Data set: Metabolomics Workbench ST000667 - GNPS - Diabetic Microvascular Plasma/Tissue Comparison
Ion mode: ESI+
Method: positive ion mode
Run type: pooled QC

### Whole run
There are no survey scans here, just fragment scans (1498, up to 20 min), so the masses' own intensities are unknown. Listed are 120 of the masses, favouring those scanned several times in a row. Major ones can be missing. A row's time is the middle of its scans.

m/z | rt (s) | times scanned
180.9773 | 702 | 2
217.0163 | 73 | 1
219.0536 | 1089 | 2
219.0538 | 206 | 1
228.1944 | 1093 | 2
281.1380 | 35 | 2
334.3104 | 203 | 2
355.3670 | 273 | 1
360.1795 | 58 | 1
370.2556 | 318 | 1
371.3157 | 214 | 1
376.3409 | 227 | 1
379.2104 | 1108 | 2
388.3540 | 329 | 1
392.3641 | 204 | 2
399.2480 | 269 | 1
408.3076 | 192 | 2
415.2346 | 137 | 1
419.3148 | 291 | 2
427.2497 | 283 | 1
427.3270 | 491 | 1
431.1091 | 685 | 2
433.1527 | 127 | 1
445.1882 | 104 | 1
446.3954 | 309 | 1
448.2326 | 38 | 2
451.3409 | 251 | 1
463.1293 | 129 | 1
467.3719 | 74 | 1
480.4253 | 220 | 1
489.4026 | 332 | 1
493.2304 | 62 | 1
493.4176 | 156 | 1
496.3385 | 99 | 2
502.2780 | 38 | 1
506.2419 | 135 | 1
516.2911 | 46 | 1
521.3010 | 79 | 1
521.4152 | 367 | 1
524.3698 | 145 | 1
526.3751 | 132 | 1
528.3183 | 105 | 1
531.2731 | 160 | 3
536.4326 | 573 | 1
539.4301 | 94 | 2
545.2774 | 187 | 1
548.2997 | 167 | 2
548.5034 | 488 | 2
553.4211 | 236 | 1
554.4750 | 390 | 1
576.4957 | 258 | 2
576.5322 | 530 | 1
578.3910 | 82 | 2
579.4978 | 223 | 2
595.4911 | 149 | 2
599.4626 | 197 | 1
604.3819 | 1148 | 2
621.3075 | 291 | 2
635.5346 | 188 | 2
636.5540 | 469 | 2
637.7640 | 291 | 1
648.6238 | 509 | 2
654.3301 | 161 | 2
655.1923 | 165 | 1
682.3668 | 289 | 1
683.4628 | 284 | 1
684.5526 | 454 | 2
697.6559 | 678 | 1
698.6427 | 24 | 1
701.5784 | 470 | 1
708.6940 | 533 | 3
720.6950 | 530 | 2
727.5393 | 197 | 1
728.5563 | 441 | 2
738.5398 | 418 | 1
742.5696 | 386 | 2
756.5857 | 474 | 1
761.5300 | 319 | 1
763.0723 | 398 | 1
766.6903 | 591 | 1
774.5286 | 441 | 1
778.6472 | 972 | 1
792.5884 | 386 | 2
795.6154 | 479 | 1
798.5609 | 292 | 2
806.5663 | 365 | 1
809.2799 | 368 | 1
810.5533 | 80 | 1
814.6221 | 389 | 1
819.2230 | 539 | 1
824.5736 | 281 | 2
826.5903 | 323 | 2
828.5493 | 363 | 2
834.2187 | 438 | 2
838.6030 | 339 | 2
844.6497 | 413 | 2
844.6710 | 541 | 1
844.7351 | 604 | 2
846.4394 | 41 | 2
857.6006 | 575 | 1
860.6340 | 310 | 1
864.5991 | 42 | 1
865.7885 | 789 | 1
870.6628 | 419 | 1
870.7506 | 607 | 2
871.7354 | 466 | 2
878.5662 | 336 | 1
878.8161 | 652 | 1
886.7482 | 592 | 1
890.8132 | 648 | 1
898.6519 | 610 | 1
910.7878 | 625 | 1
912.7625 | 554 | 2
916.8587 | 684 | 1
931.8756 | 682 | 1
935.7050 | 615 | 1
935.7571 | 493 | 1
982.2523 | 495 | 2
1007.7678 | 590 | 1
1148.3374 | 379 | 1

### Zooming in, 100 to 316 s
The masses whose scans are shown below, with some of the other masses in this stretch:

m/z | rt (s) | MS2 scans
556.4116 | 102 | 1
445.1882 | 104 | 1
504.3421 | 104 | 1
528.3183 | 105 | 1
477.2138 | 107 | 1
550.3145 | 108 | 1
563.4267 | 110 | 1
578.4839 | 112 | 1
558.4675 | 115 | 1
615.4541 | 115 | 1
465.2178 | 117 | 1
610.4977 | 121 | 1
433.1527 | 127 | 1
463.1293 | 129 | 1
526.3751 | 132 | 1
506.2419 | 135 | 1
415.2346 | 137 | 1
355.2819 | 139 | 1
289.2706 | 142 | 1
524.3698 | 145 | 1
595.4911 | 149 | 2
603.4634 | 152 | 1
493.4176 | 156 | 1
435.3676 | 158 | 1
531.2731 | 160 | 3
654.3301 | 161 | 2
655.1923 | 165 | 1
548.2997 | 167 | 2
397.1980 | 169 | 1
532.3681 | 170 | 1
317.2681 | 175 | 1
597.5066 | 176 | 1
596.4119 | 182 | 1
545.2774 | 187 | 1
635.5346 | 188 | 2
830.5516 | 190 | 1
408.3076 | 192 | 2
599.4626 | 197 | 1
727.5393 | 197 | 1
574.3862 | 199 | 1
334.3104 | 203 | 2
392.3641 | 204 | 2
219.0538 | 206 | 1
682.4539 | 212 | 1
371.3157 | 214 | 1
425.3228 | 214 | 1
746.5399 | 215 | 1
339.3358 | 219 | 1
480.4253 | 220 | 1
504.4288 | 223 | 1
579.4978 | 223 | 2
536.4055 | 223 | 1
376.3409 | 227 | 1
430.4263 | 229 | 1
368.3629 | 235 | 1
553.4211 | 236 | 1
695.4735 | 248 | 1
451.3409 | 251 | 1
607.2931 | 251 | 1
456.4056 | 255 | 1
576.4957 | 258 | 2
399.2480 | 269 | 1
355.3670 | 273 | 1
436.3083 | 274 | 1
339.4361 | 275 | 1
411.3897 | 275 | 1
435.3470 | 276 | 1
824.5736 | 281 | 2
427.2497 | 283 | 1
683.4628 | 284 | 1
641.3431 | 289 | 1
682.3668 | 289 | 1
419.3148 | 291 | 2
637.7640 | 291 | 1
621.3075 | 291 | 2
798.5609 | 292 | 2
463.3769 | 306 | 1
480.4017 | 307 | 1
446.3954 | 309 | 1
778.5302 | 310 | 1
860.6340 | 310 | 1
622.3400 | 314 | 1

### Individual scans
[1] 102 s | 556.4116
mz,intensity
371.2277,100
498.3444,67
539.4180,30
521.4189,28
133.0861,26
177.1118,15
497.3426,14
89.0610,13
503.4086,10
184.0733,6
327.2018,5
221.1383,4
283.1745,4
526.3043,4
Precursor loses C3H9N to 497.3426. Small ions: 89.0610 C4H9O2+. Formula: undetermined. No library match.

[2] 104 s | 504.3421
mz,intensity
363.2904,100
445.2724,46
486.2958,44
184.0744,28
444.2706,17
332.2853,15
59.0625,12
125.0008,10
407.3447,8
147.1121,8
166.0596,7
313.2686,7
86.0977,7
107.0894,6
Precursor loses C3H9N to 445.2724. Small ions: 86.0977 C5H12N+. Formula: undetermined. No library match.

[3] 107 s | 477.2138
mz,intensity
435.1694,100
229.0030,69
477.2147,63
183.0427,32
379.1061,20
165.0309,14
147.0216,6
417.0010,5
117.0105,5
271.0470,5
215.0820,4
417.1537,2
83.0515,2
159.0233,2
Best ion formula, uncertain: C22H39O7P2+. Confidence 0.74. Class: Benzene and substituted derivatives.
Peak formulas, by exact mass:
  147.0216: C5H8O3P+
  165.0309: C5H10O4P+
  229.0030: C5H11O6P2+
  379.1061: C15H25O7P2+ loss of C7H14
  435.1694: C19H33O7P2+ loss of C3H6
  477.2147: C22H39O7P2+ (precursor)

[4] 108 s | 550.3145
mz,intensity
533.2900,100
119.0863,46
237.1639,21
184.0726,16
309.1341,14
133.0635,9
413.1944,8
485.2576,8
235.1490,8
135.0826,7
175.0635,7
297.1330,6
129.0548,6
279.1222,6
Precursor loses NH3 to 533.2900. Small ions: 119.0863 C9H11+. Formula: undetermined. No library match.

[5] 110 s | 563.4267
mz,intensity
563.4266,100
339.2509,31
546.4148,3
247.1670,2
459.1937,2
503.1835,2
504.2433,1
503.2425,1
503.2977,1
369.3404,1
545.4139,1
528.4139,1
Best ion formula, uncertain: C32H60NaO6+. This ion alone may not settle the call. Confidence 0.55.
Peak formulas, by exact mass:
  247.1670: C14H24NaO2+
  339.2509: C18H36NaO4+
  563.4266: C32H60NaO6+ (precursor)

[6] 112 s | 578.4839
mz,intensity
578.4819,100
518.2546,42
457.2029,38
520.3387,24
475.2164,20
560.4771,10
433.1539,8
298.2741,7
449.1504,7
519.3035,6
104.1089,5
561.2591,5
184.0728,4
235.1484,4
Precursor loses H2O to 560.4771. Formula: undetermined. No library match.

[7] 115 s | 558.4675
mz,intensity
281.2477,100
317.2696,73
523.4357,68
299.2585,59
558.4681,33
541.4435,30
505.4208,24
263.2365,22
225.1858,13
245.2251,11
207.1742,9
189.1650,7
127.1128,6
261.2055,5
Best ion formula, uncertain: C32H64NO6+. Confidence 0.89.
Peak formulas, by exact mass:
  127.1128: C8H15O+
  189.1650: C14H21+
  207.1742: C14H23O+
  225.1858: C14H25O2+
  261.2055: C14H29O4+
  263.2365: C18H31O+
  281.2477: C18H33O2+
  299.2585: C18H35O3+
  317.2696: C18H37O4+
  523.4357: C32H59O5+ loss of H2O + NH3
  558.4681: C32H64NO6+ (precursor)

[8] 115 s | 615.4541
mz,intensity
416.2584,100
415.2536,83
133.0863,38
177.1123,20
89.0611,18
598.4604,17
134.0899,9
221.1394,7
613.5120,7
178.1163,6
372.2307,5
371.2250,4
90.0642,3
Best ion formula, uncertain: C36H64NaO6+. This ion alone may not settle the call.

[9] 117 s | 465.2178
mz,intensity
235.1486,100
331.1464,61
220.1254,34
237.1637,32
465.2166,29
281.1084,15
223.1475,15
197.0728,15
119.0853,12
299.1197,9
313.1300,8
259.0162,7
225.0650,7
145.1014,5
Small ions: 145.1014 C11H13+, 119.0853 C9H11+. Formula: undetermined. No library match.

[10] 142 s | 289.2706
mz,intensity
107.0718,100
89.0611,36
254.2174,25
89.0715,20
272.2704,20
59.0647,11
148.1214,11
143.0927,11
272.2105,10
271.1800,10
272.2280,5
Small ions: 89.0715 C3H9N2O+. Formula: undetermined. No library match.

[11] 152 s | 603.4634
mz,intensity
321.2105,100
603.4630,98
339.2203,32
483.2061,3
Tentative formulas, best first: C34H67O6S+, score 0.18. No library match.

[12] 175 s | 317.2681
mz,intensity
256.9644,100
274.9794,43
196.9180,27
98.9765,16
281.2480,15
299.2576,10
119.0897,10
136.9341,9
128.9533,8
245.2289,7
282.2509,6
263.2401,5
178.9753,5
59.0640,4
Ion C18H37O4+, likely [M+H]+ of C18H36O4; structure open. Some main peaks are unassigned, so the spectrum may be mixed.

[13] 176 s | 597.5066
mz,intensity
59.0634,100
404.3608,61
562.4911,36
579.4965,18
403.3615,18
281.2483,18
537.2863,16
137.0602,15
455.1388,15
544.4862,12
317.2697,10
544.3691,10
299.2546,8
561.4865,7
The ion is C36H69O6+. This ion alone may not settle the call.

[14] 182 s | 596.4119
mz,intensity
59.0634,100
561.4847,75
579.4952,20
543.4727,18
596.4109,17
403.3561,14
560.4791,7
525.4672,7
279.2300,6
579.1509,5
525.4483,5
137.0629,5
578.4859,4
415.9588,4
Best ion formula, uncertain: C33H58NO8+. A better scan would help confirm this.

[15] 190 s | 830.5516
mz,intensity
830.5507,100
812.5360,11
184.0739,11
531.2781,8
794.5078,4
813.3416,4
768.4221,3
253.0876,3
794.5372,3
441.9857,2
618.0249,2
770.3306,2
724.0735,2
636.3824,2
Best ion formula, uncertain: C44H81NO11P+.

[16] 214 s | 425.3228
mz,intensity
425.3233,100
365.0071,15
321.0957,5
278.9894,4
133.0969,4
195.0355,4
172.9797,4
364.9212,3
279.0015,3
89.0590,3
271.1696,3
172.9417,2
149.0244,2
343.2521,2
Best ion formula, uncertain: C23H46NaO5+. This ion alone may not settle the call.

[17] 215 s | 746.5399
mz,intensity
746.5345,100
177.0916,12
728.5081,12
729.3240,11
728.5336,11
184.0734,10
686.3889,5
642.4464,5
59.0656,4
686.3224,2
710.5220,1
Precursor loses H2O to 728.5336, 2 H2O to 710.5220. Formula: undetermined. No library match.

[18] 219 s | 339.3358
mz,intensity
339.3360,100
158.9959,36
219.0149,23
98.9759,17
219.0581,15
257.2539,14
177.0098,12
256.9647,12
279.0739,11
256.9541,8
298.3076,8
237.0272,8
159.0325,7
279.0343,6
The ion is C21H43N2O+. Some main peaks are unassigned, so the spectrum may be mixed.

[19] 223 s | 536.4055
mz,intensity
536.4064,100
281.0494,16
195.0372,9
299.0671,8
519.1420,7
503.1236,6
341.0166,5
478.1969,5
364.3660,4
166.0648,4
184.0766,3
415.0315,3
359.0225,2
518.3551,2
Best ion formula, uncertain: C28H59NO6P+.

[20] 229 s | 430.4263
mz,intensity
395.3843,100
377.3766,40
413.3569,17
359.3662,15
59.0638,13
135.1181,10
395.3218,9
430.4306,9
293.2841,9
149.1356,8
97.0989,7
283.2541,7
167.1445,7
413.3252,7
Small ions: 167.1445 C11H19O+, 135.1181 C10H15+. Formula: undetermined. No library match.

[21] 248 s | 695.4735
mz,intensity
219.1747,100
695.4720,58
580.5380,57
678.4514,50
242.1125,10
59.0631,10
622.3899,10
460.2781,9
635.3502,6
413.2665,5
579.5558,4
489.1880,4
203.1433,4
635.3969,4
Best ion formula, uncertain: C40H63N4O6+. Confidence 0.67.
Peak formulas, by exact mass:
  219.1747: C15H23O+
  413.2665: C21H37N2O6+
  622.3899: C36H52N3O6+ loss of C4H11N
  678.4514: C40H60N3O6+ loss of NH3
  695.4720: C40H63N4O6+ (precursor)

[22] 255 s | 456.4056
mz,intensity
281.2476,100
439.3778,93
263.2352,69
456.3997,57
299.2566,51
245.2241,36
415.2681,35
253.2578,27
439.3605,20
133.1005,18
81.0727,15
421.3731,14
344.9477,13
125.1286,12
Precursor loses H2O + NH3 to 421.3731. Formula: undetermined. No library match.

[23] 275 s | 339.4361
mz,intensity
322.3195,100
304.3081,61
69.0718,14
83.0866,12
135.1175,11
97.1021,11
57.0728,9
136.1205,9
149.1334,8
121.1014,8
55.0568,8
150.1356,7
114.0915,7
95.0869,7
Small ions: 135.1175 C10H15+, 121.1014 C9H13+, 97.1021 C7H13+, 95.0869 C7H11+, 83.0866 C6H11+. Formula: undetermined. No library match.

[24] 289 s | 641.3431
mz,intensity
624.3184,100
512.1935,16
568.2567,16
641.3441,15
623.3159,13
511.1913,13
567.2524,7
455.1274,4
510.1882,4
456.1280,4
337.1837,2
Precursor loses NH3 to 624.3184. Tentative formulas, best first: C39H46N4NaO3+, score 0.08. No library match.

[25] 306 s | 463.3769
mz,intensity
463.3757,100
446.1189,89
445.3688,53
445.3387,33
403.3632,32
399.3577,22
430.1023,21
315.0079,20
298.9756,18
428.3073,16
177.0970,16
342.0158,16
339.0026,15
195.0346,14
Precursor loses H2O to 445.3688. Formula: undetermined. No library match.

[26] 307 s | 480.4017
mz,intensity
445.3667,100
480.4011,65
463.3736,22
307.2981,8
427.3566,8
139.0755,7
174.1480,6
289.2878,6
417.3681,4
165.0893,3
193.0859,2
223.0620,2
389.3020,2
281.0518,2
Precursor loses H2O + NH3 to 445.3667. Tentative formulas, best first: C29H54NO4+, score 0.83. Assuming C29H54NO4+: fragments: 445.3667 C29H49O3+, 427.3566 C29H47O2+, 139.0755 C8H11O2+. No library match.

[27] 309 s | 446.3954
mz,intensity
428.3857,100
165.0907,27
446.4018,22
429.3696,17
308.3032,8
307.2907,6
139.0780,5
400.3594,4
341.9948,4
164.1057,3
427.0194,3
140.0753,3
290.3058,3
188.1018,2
Best ion formula, uncertain: C29H52NO2+. A better scan would help confirm this.

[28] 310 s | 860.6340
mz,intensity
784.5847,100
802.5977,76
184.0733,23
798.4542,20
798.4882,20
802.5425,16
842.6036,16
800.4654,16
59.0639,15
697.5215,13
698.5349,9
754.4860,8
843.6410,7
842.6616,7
Best ion formula, uncertain: C47H91NO10P+. Confidence 0.51.
Peak formulas, by exact mass:
  184.0733: C5H15NO4P+
  697.5215: C40H74O7P+
  698.5349: C36H77NO9P+
  784.5847: C44H83NO8P+ loss of C3H8O2
  802.5977: C44H85NO9P+ loss of C3H6O
  842.6036: C47H87O10P+•

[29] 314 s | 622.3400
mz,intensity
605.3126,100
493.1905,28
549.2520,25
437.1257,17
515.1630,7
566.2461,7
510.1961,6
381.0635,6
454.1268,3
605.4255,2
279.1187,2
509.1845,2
Tentative formulas, best first: C27H53NNaO13+, score 0.10. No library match.

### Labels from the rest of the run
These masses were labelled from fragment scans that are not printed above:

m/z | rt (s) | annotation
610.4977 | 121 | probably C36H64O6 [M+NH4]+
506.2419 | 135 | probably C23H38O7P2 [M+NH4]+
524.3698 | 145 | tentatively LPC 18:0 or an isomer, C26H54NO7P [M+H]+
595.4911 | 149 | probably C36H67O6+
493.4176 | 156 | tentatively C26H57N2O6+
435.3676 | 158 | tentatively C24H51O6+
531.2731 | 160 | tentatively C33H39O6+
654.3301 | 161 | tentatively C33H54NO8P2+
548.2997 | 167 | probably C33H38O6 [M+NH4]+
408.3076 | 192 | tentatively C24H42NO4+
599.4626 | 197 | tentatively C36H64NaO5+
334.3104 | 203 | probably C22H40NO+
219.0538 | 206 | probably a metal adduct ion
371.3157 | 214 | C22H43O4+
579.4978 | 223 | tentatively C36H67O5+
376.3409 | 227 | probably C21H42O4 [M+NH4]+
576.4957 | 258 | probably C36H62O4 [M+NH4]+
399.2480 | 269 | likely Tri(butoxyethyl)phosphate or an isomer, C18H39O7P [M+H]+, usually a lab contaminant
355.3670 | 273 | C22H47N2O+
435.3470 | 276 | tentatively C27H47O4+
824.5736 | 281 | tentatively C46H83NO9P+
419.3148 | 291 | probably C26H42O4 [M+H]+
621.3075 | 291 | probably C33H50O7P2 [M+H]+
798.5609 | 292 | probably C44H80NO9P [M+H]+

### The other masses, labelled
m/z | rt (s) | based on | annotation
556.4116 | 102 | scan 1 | unknown
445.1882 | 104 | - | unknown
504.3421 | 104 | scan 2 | unknown
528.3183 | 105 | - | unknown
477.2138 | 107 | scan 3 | tentatively C22H39O7P2+
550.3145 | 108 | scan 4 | unknown
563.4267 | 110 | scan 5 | tentatively C32H60NaO6+
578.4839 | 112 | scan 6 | unknown
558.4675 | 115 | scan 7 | tentatively C32H64NO6+
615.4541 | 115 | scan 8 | tentatively C36H64NaO6+
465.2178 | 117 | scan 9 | unknown
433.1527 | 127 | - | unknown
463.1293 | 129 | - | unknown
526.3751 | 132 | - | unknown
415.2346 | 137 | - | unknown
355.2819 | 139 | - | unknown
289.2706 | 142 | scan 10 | unknown
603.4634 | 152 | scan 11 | unknown
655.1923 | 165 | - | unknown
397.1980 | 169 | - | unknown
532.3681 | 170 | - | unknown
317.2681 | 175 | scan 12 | probably C18H36O4 [M+H]+ (the spectrum may be mixed)
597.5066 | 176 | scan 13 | probably C36H69O6+
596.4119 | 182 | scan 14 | tentatively C33H58NO8+
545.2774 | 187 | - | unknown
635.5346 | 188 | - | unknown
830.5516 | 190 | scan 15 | tentatively C44H81NO11P+
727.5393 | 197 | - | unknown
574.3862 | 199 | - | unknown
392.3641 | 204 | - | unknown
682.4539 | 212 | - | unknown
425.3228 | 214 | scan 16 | tentatively C23H46NaO5+
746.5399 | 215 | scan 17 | unknown
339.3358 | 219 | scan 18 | probably C21H43N2O+ (the spectrum may be mixed)
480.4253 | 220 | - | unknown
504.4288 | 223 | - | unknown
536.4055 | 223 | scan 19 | tentatively C28H59NO6P+
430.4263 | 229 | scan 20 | unknown
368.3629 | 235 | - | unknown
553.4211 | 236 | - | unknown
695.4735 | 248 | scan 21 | tentatively C40H63N4O6+
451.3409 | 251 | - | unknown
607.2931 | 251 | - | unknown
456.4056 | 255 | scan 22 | unknown
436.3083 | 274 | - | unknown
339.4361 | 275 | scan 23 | unknown
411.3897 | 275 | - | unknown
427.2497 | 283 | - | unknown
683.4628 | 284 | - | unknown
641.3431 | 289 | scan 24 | unknown
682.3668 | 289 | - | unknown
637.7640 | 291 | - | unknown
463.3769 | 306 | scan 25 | unknown
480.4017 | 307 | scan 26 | unknown
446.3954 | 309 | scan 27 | tentatively C29H52NO2+
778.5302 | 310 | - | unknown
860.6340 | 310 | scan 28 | tentatively C47H91NO10P+
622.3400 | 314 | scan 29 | unknown